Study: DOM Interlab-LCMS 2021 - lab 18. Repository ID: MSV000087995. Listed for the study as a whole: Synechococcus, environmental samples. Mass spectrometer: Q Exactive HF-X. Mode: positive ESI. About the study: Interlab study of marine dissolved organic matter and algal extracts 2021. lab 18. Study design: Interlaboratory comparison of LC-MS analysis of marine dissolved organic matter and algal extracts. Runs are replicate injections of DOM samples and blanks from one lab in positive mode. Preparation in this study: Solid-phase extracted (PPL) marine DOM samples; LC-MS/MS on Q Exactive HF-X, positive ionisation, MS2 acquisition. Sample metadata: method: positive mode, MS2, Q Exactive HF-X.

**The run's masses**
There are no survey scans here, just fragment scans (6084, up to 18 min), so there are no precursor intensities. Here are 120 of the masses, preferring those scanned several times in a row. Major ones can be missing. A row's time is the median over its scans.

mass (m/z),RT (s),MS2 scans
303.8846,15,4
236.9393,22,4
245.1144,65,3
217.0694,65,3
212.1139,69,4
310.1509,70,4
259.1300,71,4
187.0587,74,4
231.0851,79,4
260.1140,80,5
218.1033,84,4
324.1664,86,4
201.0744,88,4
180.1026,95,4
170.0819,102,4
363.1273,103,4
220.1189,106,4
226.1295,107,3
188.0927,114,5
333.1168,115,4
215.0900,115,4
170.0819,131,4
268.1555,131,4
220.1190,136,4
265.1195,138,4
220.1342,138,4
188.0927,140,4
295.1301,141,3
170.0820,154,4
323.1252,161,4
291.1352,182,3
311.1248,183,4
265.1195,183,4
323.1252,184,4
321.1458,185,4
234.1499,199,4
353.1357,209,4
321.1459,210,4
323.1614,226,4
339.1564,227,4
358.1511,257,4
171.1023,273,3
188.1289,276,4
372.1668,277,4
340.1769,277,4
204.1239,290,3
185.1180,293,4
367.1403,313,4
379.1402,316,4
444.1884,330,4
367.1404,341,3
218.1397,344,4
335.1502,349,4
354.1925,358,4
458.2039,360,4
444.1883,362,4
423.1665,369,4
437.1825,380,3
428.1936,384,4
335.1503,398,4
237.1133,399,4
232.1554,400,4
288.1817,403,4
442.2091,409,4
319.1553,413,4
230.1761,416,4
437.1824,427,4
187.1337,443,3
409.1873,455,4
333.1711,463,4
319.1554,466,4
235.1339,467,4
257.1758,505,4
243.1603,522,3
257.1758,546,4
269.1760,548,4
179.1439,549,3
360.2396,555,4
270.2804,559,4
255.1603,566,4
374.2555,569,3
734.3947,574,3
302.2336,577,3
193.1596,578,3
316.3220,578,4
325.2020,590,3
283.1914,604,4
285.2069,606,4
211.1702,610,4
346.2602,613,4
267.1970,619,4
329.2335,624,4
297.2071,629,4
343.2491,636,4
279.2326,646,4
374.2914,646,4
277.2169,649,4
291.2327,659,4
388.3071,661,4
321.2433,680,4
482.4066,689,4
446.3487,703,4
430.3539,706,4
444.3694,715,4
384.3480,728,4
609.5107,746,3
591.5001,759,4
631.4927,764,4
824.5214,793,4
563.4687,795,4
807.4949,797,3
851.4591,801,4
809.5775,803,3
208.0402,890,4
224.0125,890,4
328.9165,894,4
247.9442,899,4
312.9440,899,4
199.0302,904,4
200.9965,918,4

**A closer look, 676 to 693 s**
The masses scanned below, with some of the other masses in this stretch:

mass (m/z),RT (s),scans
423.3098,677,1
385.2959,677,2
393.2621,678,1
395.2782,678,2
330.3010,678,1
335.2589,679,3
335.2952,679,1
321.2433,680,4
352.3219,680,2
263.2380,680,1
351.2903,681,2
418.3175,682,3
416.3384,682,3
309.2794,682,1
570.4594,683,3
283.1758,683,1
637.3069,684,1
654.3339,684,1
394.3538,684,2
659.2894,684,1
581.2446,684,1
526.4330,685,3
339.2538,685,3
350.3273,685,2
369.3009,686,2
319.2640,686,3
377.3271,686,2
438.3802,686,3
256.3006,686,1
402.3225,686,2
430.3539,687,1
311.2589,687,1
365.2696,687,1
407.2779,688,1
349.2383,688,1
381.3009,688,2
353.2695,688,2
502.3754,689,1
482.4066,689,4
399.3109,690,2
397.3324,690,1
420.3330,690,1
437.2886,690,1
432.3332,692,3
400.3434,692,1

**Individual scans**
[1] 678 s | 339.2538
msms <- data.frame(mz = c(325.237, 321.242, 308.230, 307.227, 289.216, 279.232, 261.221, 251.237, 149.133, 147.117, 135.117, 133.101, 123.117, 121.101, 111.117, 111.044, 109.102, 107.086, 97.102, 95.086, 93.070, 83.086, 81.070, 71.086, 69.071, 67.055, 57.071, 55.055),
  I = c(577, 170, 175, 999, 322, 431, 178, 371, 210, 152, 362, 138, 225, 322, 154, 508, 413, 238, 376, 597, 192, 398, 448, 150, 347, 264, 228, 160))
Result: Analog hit: FA 18:1;O methyl ester | [M+H-H2O]+ | delta +43.9898 | +CO2. That gives C20H35O4+. The link is tentative.
Annotated peaks: 55.055 C4H7+; 57.071 C4H9+; 67.055 C5H7+; 69.071 C5H9+; 71.086 C5H11+; 81.070 C6H9+; 83.086 C6H11+; 93.070 C7H9+; 95.086 C7H11+; 97.102 C7H13+; 107.086 C8H11+; 109.102 C8H13+; 111.044 C6H7O2+; 111.117 C8H15+; 121.101 C9H13+; 123.117 C9H15+; 133.101 C10H13+; 135.117 C10H15+; 147.117 C11H15+; 149.133 C11H17+; 289.216 C19H29O2+; 307.227 C19H31O3+ (CH4O lost)

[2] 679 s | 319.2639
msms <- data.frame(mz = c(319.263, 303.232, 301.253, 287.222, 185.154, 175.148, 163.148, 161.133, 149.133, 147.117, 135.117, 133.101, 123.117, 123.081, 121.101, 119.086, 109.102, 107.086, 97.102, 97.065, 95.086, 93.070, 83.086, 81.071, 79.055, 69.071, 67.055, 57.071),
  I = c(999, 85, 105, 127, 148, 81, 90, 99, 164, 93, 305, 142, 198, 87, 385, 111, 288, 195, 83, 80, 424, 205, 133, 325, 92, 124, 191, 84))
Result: Ion formula C21H35O2+; adduct and structure open. Confidence 1.00.
Annotated peaks: 57.071 C4H9+; 67.055 C5H7+; 69.071 C5H9+; 79.055 C6H7+; 81.071 C6H9+; 83.086 C6H11+; 93.070 C7H9+; 95.086 C7H11+; 97.065 C6H9O+; 97.102 C7H13+; 107.086 C8H11+; 109.102 C8H13+; 119.086 C9H11+; 121.101 C9H13+; 123.081 C8H11O+; 123.117 C9H15+; 133.101 C10H13+; 135.117 C10H15+; 147.117 C11H15+; 149.133 C11H17+; 161.133 C12H17+; 163.148 C12H19+; 175.148 C13H19+; 185.154 C11H21O2+; 301.253 C21H33O+ (H2O lost); 303.232 C20H31O2+ (CH4 lost); 319.263 precursor

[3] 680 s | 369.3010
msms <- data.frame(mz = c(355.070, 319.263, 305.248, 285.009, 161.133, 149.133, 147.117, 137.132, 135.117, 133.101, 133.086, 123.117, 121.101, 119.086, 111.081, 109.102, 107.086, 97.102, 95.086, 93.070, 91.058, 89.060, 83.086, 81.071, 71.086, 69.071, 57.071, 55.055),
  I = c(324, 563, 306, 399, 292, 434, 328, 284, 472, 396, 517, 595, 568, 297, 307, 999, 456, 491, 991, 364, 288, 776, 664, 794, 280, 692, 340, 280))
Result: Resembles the [M+H]+ spectrum of FA 18:1;O2 (m/z 315.2530); the precursor differs by +C4H6. Formula C22H40O4, [M+H]+. The formula is firmer than the structure.
Annotated peaks: 55.055 C4H7+; 57.071 C4H9+; 69.071 C5H9+; 71.086 C5H11+; 81.071 C6H9+; 83.086 C6H11+; 93.070 C7H9+; 95.086 C7H11+; 97.102 C7H13+; 107.086 C8H11+; 109.102 C8H13+; 111.081 C7H11O+; 119.086 C9H11+; 121.101 C9H13+; 123.117 C9H15+; 133.101 C10H13+; 135.117 C10H15+; 137.132 C10H17+; 147.117 C11H15+; 149.133 C11H17+; 161.133 C12H17+

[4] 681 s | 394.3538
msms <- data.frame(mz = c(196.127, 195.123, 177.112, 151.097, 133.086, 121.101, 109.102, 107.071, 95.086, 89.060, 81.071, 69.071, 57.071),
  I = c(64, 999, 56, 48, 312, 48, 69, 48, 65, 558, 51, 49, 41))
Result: Ion C21H48NO5+, likely [M+NH4]+ of C21H44O5; structure open. Confidence 0.95. Class: Organooxygen compounds.
Annotated peaks: 57.071 C4H9+; 69.071 C5H9+; 81.071 C6H9+; 95.086 C7H11+; 107.071 C4H11O3+; 109.102 C8H13+; 121.101 C9H13+; 151.097 C6H15O4+; 195.123 C8H19O5+
Possible structures for C21H44O5 [M+NH4]+ (probability): 0.13 2-[2-[2-(2-tridecoxyethoxy)ethoxy]ethoxy]ethanol, CCCCCCCCCCCCCOCCOCCOCCOCCO; 0.06 2-[2-[2-(2-tridecan-7-yloxyethoxy)ethoxy]ethoxy]ethanol, CCCCCCC(CCCCCC)OCCOCCOCCOCCO; 0.04 CCCCCCCCCCCC(C)OCCOCCOCCOCCO (in silico); 0.77 something else

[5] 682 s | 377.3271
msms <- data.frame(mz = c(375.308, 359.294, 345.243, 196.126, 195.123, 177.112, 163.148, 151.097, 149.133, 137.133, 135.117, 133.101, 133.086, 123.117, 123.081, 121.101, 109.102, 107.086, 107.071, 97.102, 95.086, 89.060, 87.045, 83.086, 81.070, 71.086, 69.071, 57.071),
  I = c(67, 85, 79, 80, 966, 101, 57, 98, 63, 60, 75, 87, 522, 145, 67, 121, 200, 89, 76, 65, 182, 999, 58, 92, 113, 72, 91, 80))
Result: Comes out with scan 4, and the two masses fit one molecule, C21H44O5, as [M+NH4]+ there and [M+H]+ here. Tentatively 2-[2-[2-(2-tridecoxyethoxy)ethoxy]ethoxy]ethanol, CCCCCCCCCCCCCOCCOCCOCCOCCO or a related isomer (C21H44O5, [M+H]+). Confidence 0.58.
Annotated peaks: 57.071 C4H9+; 69.071 C5H9+; 71.086 C5H11+; 81.070 C6H9+; 83.086 C6H11+; 87.045 C4H7O2+; 95.086 C7H11+; 97.102 C7H13+; 107.071 C4H11O3+; 107.086 C8H11+; 109.102 C8H13+; 121.101 C9H13+; 123.081 C8H11O+; 123.117 C9H15+; 133.101 C10H13+; 135.117 C10H15+; 137.133 C10H17+; 149.133 C11H17+; 151.097 C6H15O4+; 163.148 C12H19+; 195.123 C8H19O5+

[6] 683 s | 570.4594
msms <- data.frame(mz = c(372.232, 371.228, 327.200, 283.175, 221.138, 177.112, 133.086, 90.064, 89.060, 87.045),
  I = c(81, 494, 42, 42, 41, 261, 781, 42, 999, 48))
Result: Ion C29H64NO9+, likely [M+NH4]+ of C29H60O9; structure open. Confidence 0.95.
Annotated peaks: 87.045 C4H7O2+; 89.060 C4H9O2+; 133.086 C6H13O3+; 177.112 C8H17O4+; 221.138 C10H21O5+; 283.175 C12H27O7+; 371.228 C16H35O9+
Possible structures for C29H60O9 [M+NH4]+ (probability): 0.26 CCCCCCCCCCCC(C)OCCOCCOCCOCCOCCOCCOCCOCCO; 0.14 CCCCCCCCCCCCCOCCOCCOCCOCCOCCOCCOCCOCCO; 0.04 CCCCCCCCCCC(CC)OCCOCCOCCOCCOCCOCCOCCOCCO (in silico); 0.03 CCCCCCC(CCCCCC)OCCOCCOCCOCCOCCOCCOCCOCCO (in silico); 0.53 something else

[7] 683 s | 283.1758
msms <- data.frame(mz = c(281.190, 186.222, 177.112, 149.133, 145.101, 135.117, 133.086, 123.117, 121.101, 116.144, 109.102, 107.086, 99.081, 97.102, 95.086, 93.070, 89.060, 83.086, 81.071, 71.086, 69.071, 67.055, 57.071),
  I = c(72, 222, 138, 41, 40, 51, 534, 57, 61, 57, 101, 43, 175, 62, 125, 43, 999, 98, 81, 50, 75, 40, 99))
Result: Ion formula C12H27O7+; adduct and structure open. Possibly formed in the source. Confidence 1.00.
Annotated peaks: 57.071 C4H9+; 67.055 C5H7+; 69.071 C5H9+; 71.086 C5H11+; 81.071 C6H9+; 83.086 C6H11+; 89.060 C4H9O2+; 93.070 C7H9+; 95.086 C7H11+; 97.102 C7H13+; 99.081 C6H11O+; 107.086 C8H11+; 109.102 C8H13+; 121.101 C9H13+; 123.117 C9H15+; 133.086 C6H13O3+; 135.117 C10H15+; 145.101 C11H13+; 149.133 C11H17+; 177.112 C8H17O4+

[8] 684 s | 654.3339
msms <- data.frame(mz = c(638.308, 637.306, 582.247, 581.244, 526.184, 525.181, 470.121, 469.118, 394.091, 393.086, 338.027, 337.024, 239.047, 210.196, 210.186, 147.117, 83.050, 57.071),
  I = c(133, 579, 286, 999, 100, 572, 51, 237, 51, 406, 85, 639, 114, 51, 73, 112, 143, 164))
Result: [M+NH4]+ of C33H50O8P2; best candidate, uncertain: CC(C)(C)c1ccc(OP2(=O)OCC3(CO2)COP(=O)(Oc2ccc(C(C)(C)C)cc2C(C)(C)C)OC3)c(C(C)(C)C)c1. This scan alone may not settle the call. Confidence 0.60.
Annotated peaks: 57.071 C4H9+; 83.050 C5H7O+; 147.117 C11H15+; 210.186 C13H24NO+; 239.047 C11H12O4P+; 337.024 C11H15O8P2+; 393.086 C15H23O8P2+; 469.118 C21H27O8P2+; 525.181 C25H35O8P2+; 581.244 C29H43O8P2+ (C4H11N lost); 637.306 C33H51O8P2+ (NH3 lost)
Possible structures for C33H50O8P2 [M+NH4]+ (probability): 0.60 CC(C)(C)c1ccc(OP2(=O)OCC3(CO2)COP(=O)(Oc2ccc(C(C)(C)C)cc2C(C)(C)C)OC3)c(C(C)(C)C)c1; 0.40 something else

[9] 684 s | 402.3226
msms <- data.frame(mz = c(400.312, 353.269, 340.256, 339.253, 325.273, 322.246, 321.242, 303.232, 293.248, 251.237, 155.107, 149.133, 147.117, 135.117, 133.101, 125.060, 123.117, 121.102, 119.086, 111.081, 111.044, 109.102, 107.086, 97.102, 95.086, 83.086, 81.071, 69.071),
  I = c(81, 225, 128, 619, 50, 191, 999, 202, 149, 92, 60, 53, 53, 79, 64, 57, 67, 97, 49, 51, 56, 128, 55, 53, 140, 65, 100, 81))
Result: Ion C22H44NO5+, likely [M+NH4]+ of C22H40O5; structure open. Confidence 0.95.
Annotated peaks: 69.071 C5H9+; 81.071 C6H9+; 83.086 C6H11+; 95.086 C7H11+; 97.102 C7H13+; 107.086 C8H11+; 109.102 C8H13+; 111.044 C6H7O2+; 111.081 C7H11O+; 119.086 C9H11+; 121.102 C9H13+; 123.117 C9H15+; 125.060 C7H9O2+; 133.101 C10H13+; 135.117 C10H15+; 147.117 C11H15+; 149.133 C11H17+; 155.107 C9H15O2+; 251.237 C17H31O+; 293.248 C19H33O2+; 303.232 C20H31O2+; 321.242 C20H33O3+; 325.273 C20H37O3+ (C2H7NO2 lost); 339.253 C20H35O4+; 353.269 C21H37O4+

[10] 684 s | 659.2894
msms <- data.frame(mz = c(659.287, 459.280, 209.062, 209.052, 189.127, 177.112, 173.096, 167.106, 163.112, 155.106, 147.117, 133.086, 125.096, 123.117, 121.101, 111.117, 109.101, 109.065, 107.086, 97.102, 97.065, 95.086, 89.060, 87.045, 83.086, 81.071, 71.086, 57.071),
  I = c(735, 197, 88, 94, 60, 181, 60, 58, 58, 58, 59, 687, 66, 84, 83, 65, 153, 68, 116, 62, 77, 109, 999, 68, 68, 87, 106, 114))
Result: Elutes with scan 8, and together they fit one molecule, C33H50O8P2, as [M+NH4]+ there and [M+Na]+ here. [M+Na]+ of C33H50O8P2; best candidate, uncertain: CC(C)(C)c1ccc(OP2(=O)OCC3(CO2)COP(=O)(Oc2ccc(C(C)(C)C)cc2C(C)(C)C)OC3)c(C(C)(C)C)c1. This ion alone may not settle the call. Confidence 0.52.
Annotated peaks: 57.071 C4H9+; 71.086 C5H11+; 81.071 C6H9+; 83.086 C6H11+; 87.045 C4H7O2+; 95.086 C7H11+; 97.065 C6H9O+; 97.102 C7H13+; 107.086 C8H11+; 109.065 C7H9O+; 109.101 C8H13+; 111.117 C8H15+; 121.101 C9H13+; 123.117 C9H15+; 125.096 C8H13O+; 147.117 C11H15+; 155.106 C9H15O2+; 163.112 C11H15O+; 167.106 C10H15O2+; 173.096 C12H13O+; 189.127 C13H17O+; 659.287 precursor

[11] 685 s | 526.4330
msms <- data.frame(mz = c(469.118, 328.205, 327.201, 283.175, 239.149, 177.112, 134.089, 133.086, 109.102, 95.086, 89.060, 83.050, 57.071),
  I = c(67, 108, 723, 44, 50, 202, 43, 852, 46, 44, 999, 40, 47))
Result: Ion C27H60NO8+, likely [M+NH4]+ of C27H56O8; structure open. Confidence 0.96.
Annotated peaks: 57.071 C4H9+; 83.050 C5H7O+; 95.086 C7H11+; 109.102 C8H13+; 239.149 C10H23O6+; 283.175 C12H27O7+; 327.201 C14H31O8+
Possible structures for C27H56O8 [M+NH4]+ (probability): 0.19 CCCCCCCCCCCCCOCCOCCOCCOCCOCCOCCOCCO; 0.10 CCCCCCCCCCCC(C)OCCOCCOCCOCCOCCOCCOCCO (in silico); 0.71 something else

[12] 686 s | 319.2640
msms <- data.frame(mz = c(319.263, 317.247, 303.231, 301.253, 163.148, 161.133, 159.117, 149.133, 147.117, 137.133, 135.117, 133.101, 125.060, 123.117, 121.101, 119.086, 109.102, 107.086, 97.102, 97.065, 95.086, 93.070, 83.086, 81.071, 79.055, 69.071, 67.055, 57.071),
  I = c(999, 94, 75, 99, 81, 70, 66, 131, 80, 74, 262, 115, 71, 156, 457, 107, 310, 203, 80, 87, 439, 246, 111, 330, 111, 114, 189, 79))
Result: Ion formula C21H35O2+; adduct and structure open. Confidence 1.00.
Annotated peaks: 57.071 C4H9+; 67.055 C5H7+; 69.071 C5H9+; 79.055 C6H7+; 81.071 C6H9+; 83.086 C6H11+; 93.070 C7H9+; 95.086 C7H11+; 97.065 C6H9O+; 97.102 C7H13+; 107.086 C8H11+; 109.102 C8H13+; 119.086 C9H11+; 121.101 C9H13+; 123.117 C9H15+; 125.060 C7H9O2+; 133.101 C10H13+; 135.117 C10H15+; 137.133 C10H17+; 147.117 C11H15+; 149.133 C11H17+; 159.117 C12H15+; 161.133 C12H17+; 163.148 C12H19+; 301.253 C21H33O+ (H2O lost); 303.231 C20H31O2+ (CH4 lost); 319.263 precursor

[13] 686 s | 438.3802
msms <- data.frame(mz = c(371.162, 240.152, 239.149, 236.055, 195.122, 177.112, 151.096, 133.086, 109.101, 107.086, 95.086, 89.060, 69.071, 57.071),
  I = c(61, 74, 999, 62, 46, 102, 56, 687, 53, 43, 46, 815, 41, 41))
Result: Ion C23H52NO6+, likely [M+NH4]+ of C23H48O6; structure open. Confidence 0.94.
Annotated peaks: 57.071 C4H9+; 69.071 C5H9+; 95.086 C7H11+; 107.086 C8H11+; 109.101 C8H13+; 151.096 C6H15O4+; 239.149 C10H23O6+
Possible structures for C23H48O6 [M+NH4]+ (probability): 0.22 2-[2-[2-[2-(2-tridecoxyethoxy)ethoxy]ethoxy]ethoxy]ethanol, CCCCCCCCCCCCCOCCOCCOCCOCCOCCO; 0.05 CCCCCCCCCCCC(C)OCCOCCOCCOCCOCCO (in silico); 0.73 something else

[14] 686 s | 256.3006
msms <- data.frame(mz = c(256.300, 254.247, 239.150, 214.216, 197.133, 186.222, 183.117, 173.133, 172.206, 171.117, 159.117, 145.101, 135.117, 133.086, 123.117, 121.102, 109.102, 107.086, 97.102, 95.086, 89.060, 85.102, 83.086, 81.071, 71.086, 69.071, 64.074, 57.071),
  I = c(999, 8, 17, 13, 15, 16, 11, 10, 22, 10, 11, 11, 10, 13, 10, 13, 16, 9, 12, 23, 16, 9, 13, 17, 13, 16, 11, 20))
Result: Ion formula C17H38N+; adduct and structure open.

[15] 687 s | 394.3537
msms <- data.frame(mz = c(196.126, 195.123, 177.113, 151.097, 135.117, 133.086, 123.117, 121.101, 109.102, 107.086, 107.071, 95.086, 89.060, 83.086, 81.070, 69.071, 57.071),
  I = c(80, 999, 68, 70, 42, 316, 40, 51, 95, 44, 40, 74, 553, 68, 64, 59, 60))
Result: Comes out with scan 5, and the two masses fit one molecule, C21H44O5, as [M+H]+ there and [M+NH4]+ here. The ion is then C21H48NO5+.
Annotated peaks: 57.071 C4H9+; 69.071 C5H9+; 81.070 C6H9+; 83.086 C6H11+; 95.086 C7H11+; 107.071 C4H11O3+; 107.086 C8H11+; 109.102 C8H13+; 121.101 C9H13+; 123.117 C9H15+; 135.117 C10H15+; 151.097 C6H15O4+; 195.123 C8H19O5+
Possible structures for C21H44O5 [M+NH4]+ (probability): 0.12 2-[2-[2-(2-tridecoxyethoxy)ethoxy]ethoxy]ethanol, CCCCCCCCCCCCCOCCOCCOCCOCCO; 0.06 2-[2-[2-(2-tridecan-7-yloxyethoxy)ethoxy]ethoxy]ethanol, CCCCCCC(CCCCCC)OCCOCCOCCOCCO; 0.04 CCCCCCCCCCCC(C)OCCOCCOCCOCCO (in silico); 0.78 something else

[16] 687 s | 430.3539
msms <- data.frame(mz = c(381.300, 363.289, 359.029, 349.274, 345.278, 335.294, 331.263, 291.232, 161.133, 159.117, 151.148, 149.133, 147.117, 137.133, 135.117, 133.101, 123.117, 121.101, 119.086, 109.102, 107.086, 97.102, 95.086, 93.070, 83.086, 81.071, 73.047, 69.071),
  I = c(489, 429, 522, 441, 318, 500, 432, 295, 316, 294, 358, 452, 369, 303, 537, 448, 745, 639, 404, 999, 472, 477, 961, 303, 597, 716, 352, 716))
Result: Ion C24H48NO5+, likely [M+NH4]+ of C24H44O5; structure open. Confidence 0.97.
Annotated peaks: 69.071 C5H9+; 81.071 C6H9+; 83.086 C6H11+; 93.070 C7H9+; 95.086 C7H11+; 97.102 C7H13+; 107.086 C8H11+; 109.102 C8H13+; 119.086 C9H11+; 121.101 C9H13+; 123.117 C9H15+; 133.101 C10H13+; 135.117 C10H15+; 137.133 C10H17+; 147.117 C11H15+; 149.133 C11H17+; 151.148 C11H19+; 159.117 C12H15+; 161.133 C12H17+; 331.263 C22H35O2+; 335.294 C22H39O2+; 345.278 C23H37O2+; 349.274 C22H37O3+; 363.289 C23H39O3+; 381.300 C23H41O4+

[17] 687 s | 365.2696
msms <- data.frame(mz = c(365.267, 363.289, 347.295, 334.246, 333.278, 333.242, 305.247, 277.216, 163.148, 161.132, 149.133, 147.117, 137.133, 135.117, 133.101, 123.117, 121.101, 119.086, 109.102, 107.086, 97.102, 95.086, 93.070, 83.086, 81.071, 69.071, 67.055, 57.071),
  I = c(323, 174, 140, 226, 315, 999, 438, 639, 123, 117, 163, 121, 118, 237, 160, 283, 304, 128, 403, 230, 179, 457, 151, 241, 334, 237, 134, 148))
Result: Ion formula C22H37O4+; adduct and structure open. Confidence 1.00.
Annotated peaks: 57.071 C4H9+; 67.055 C5H7+; 69.071 C5H9+; 81.071 C6H9+; 83.086 C6H11+; 93.070 C7H9+; 95.086 C7H11+; 97.102 C7H13+; 107.086 C8H11+; 109.102 C8H13+; 119.086 C9H11+; 121.101 C9H13+; 123.117 C9H15+; 133.101 C10H13+; 135.117 C10H15+; 137.133 C10H17+; 147.117 C11H15+; 149.133 C11H17+; 161.132 C12H17+; 163.148 C12H19+; 277.216 C18H29O2+ (C4H8O2 lost); 305.247 C20H33O2+ (C2H4O2 lost); 333.242 C21H33O3+ (CH4O lost); 365.267 precursor

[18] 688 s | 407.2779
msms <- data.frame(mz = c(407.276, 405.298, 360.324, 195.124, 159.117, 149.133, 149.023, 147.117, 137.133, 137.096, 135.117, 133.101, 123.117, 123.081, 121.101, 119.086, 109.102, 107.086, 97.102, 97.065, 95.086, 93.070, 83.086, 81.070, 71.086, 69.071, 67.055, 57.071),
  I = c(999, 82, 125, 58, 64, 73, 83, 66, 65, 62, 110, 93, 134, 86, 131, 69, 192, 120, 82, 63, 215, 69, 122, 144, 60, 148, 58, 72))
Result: Appears at about the same time as scan 9, and together they fit one molecule, C22H40O5, as [M+NH4]+ there and [M+Na]+ here. The ion is then C22H40NaO5+.
Annotated peaks: 57.071 C4H9+; 67.055 C5H7+; 69.071 C5H9+; 71.086 C5H11+; 81.070 C6H9+; 83.086 C6H11+; 93.070 C7H9+; 95.086 C7H11+; 97.065 C6H9O+; 97.102 C7H13+; 107.086 C8H11+; 109.102 C8H13+; 119.086 C9H11+; 121.101 C9H13+; 123.081 C8H11O+; 123.117 C9H15+; 133.101 C10H13+; 135.117 C10H15+; 137.096 C9H13O+; 137.133 C10H17+; 147.117 C11H15+; 149.133 C11H17+; 159.117 C12H15+; 195.124 C8H19O5+; 407.276 precursor

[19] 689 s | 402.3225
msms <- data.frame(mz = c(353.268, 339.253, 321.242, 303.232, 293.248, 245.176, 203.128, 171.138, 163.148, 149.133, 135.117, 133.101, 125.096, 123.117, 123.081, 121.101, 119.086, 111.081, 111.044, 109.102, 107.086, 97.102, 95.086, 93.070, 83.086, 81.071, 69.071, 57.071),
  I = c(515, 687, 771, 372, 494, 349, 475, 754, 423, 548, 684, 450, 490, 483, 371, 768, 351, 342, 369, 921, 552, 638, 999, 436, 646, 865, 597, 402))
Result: Ion C22H44NO5+, likely [M+NH4]+ of C22H40O5; structure open. Confidence 0.93.
Annotated peaks: 57.071 C4H9+; 69.071 C5H9+; 81.071 C6H9+; 83.086 C6H11+; 93.070 C7H9+; 95.086 C7H11+; 97.102 C7H13+; 107.086 C8H11+; 109.102 C8H13+; 111.044 C6H7O2+; 111.081 C7H11O+; 119.086 C9H11+; 121.101 C9H13+; 123.081 C8H11O+; 123.117 C9H15+; 125.096 C8H13O+; 133.101 C10H13+; 135.117 C10H15+; 149.133 C11H17+; 163.148 C12H19+; 171.138 C10H19O2+; 203.128 C10H19O4+; 245.176 C13H25O4+; 293.248 C19H33O2+; 303.232 C20H31O2+; 321.242 C20H33O3+; 339.253 C20H35O4+

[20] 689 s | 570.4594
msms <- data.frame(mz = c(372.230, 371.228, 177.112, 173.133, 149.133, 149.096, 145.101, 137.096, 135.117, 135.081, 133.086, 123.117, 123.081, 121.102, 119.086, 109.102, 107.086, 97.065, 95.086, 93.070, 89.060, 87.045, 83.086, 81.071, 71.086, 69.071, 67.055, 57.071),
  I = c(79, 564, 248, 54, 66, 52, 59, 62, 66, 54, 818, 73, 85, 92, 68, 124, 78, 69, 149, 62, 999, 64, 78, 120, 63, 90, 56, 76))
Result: Ion C29H64NO9+, likely [M+NH4]+ of C29H60O9; structure open. Confidence 0.87. Class: Organooxygen compounds. This scan alone may not settle the call.
Annotated peaks: 57.071 C4H9+; 67.055 C5H7+; 69.071 C5H9+; 71.086 C5H11+; 81.071 C6H9+; 83.086 C6H11+; 87.045 C4H7O2+; 89.060 C4H9O2+; 93.070 C7H9+; 95.086 C7H11+; 97.065 C6H9O+; 107.086 C8H11+; 109.102 C8H13+; 119.086 C9H11+; 121.102 C9H13+; 123.081 C8H11O+; 123.117 C9H15+; 133.086 C6H13O3+; 135.081 C9H11O+; 135.117 C10H15+; 137.096 C9H13O+; 145.101 C11H13+; 149.096 C10H13O+; 149.133 C11H17+; 173.133 C13H17+; 177.112 C8H17O4+; 371.228 C16H35O9+
Possible structures for C29H60O9 [M+NH4]+ (probability): 0.21 CCCCCCCCCCCC(C)OCCOCCOCCOCCOCCOCCOCCOCCO; 0.11 CCCCCCCCCCCCCOCCOCCOCCOCCOCCOCCOCCOCCO; 0.03 CCCCCCCCCCC(CC)OCCOCCOCCOCCOCCOCCOCCOCCO (in silico); 0.03 CCCCCCC(CCCCCC)OCCOCCOCCOCCOCCOCCOCCOCCO (in silico); 0.62 something else

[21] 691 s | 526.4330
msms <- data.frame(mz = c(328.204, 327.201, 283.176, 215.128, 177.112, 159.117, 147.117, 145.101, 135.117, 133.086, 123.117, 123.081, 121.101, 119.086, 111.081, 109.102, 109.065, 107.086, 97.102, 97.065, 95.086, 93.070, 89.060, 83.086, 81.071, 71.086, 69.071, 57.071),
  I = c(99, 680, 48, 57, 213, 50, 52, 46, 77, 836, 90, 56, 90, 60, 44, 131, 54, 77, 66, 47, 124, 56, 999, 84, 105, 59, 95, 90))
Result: Ion C27H60NO8+, likely [M+NH4]+ of C27H56O8; structure open. Confidence 0.92.
Annotated peaks: 57.071 C4H9+; 69.071 C5H9+; 71.086 C5H11+; 81.071 C6H9+; 83.086 C6H11+; 93.070 C7H9+; 95.086 C7H11+; 97.065 C6H9O+; 97.102 C7H13+; 107.086 C8H11+; 109.065 C7H9O+; 109.102 C8H13+; 111.081 C7H11O+; 119.086 C9H11+; 121.101 C9H13+; 123.081 C8H11O+; 123.117 C9H15+; 135.117 C10H15+; 145.101 C11H13+; 147.117 C11H15+; 159.117 C12H15+; 215.128 C11H19O4+; 283.176 C12H27O7+; 327.201 C14H31O8+
Possible structures for C27H56O8 [M+NH4]+ (probability): 0.19 CCCCCCCCCCCCCOCCOCCOCCOCCOCCOCCOCCO; 0.10 CCCCCCCCCCCC(C)OCCOCCOCCOCCOCCOCCOCCO (in silico); 0.71 something else

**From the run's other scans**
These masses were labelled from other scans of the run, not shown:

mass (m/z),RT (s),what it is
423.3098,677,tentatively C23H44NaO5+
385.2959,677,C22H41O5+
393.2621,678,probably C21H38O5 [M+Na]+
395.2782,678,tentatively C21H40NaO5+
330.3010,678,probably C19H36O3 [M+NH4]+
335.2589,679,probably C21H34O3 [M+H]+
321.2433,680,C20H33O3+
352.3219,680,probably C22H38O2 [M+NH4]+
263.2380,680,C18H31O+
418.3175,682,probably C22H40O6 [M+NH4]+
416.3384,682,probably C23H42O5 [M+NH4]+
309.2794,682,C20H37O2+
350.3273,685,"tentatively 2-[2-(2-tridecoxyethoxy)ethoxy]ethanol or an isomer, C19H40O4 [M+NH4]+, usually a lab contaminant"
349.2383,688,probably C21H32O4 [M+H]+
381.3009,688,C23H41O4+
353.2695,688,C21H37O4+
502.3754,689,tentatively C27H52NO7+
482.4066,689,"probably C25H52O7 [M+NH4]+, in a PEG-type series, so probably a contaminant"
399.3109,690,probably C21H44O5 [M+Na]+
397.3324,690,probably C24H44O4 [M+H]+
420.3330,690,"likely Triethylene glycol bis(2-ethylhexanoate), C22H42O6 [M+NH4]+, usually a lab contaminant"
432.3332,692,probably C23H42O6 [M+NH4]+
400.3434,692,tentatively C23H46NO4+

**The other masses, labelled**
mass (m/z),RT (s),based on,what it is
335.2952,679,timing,probably [M+H]+ of the molecule that gives 352.3219 (C22H38O2)
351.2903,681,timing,probably [M+H-H2O]+ of the molecule that gives 369.3009 (C22H40O4)
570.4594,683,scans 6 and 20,"probably C29H60O9 [M+NH4]+, in a PEG-type series, so probably a contaminant"
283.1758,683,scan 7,C12H27O7+
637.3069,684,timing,"probably [M+H]+ of the molecule that gives 654.3339 (C33H50O8P2), usually a lab contaminant"
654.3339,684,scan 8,"tentatively CC(C)(C)c1ccc(OP2(=O)OCC3(CO2)COP(=O)(Oc2ccc(C(C)(C)C)cc2C(C)(C)C)OC3)c(C(C)(C)C)c1, C33H50O8P2 [M+NH4]+, usually a lab contaminant"
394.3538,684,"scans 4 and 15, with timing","probably [M+NH4]+ of the molecule that gives 377.3271 (C21H44O5), usually a lab contaminant"
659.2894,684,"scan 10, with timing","probably [M+Na]+ of the molecule that gives 654.3339 (C33H50O8P2), usually a lab contaminant"
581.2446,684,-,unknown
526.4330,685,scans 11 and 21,"probably C27H56O8 [M+NH4]+, in a PEG-type series, so probably a contaminant"
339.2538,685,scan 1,C20H35O4+
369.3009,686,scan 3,probably C22H40O4 [M+H]+
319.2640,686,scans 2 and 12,C21H35O2+
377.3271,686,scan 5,"tentatively 2-[2-[2-(2-tridecoxyethoxy)ethoxy]ethoxy]ethanol or an isomer, C21H44O5 [M+H]+, usually a lab contaminant"
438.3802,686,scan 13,"probably C23H48O6 [M+NH4]+, in a PEG-type series, so probably a contaminant"
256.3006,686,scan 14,probably C17H38N+
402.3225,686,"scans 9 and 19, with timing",probably [M+NH4]+ of the molecule that gives 407.2779 (C22H40O5)
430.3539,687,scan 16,probably C24H44O5 [M+NH4]+
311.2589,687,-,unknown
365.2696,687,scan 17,C22H37O4+
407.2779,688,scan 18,probably C22H40O5 [M+Na]+
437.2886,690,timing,probably [M+Na]+ of the molecule that gives 432.3332 (C23H42O6)

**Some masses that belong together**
- At 680 s, 2 masses probably come from one molecule, C22H38O2: 352.3219 [M+NH4]+ and 335.2952 [M+H]+.
- At 684 s, 3 masses probably come from one molecule, tentatively CC(C)(C)c1ccc(OP2(=O)OCC3(CO2)COP(=O)(Oc2ccc(C(C)(C)C)cc2C(C)(C)C)OC3)c(C(C)(C)C)c1 (C33H50O8P2), usually a lab contaminant: 654.3339 [M+NH4]+, 637.3069 [M+H]+ and 659.2894 [M+Na]+.
- At 686 s, 2 masses probably come from one molecule, C22H40O4: 369.3009 [M+H]+ and 351.2903 [M+H-H2O]+.
- At 686 s, 2 masses probably come from one molecule, tentatively 2-[2-[2-(2-tridecoxyethoxy)ethoxy]ethoxy]ethanol or an isomer (C21H44O5), usually a lab contaminant: 377.3271 [M+H]+ and 394.3538 [M+NH4]+.
- At 688 s, 2 masses probably come from one molecule, C22H40O5: 407.2779 [M+Na]+ and 402.3225 [M+NH4]+.
- At 692 s, 2 masses probably come from one molecule, C23H42O6: 432.3332 [M+NH4]+ and 437.2886 [M+Na]+.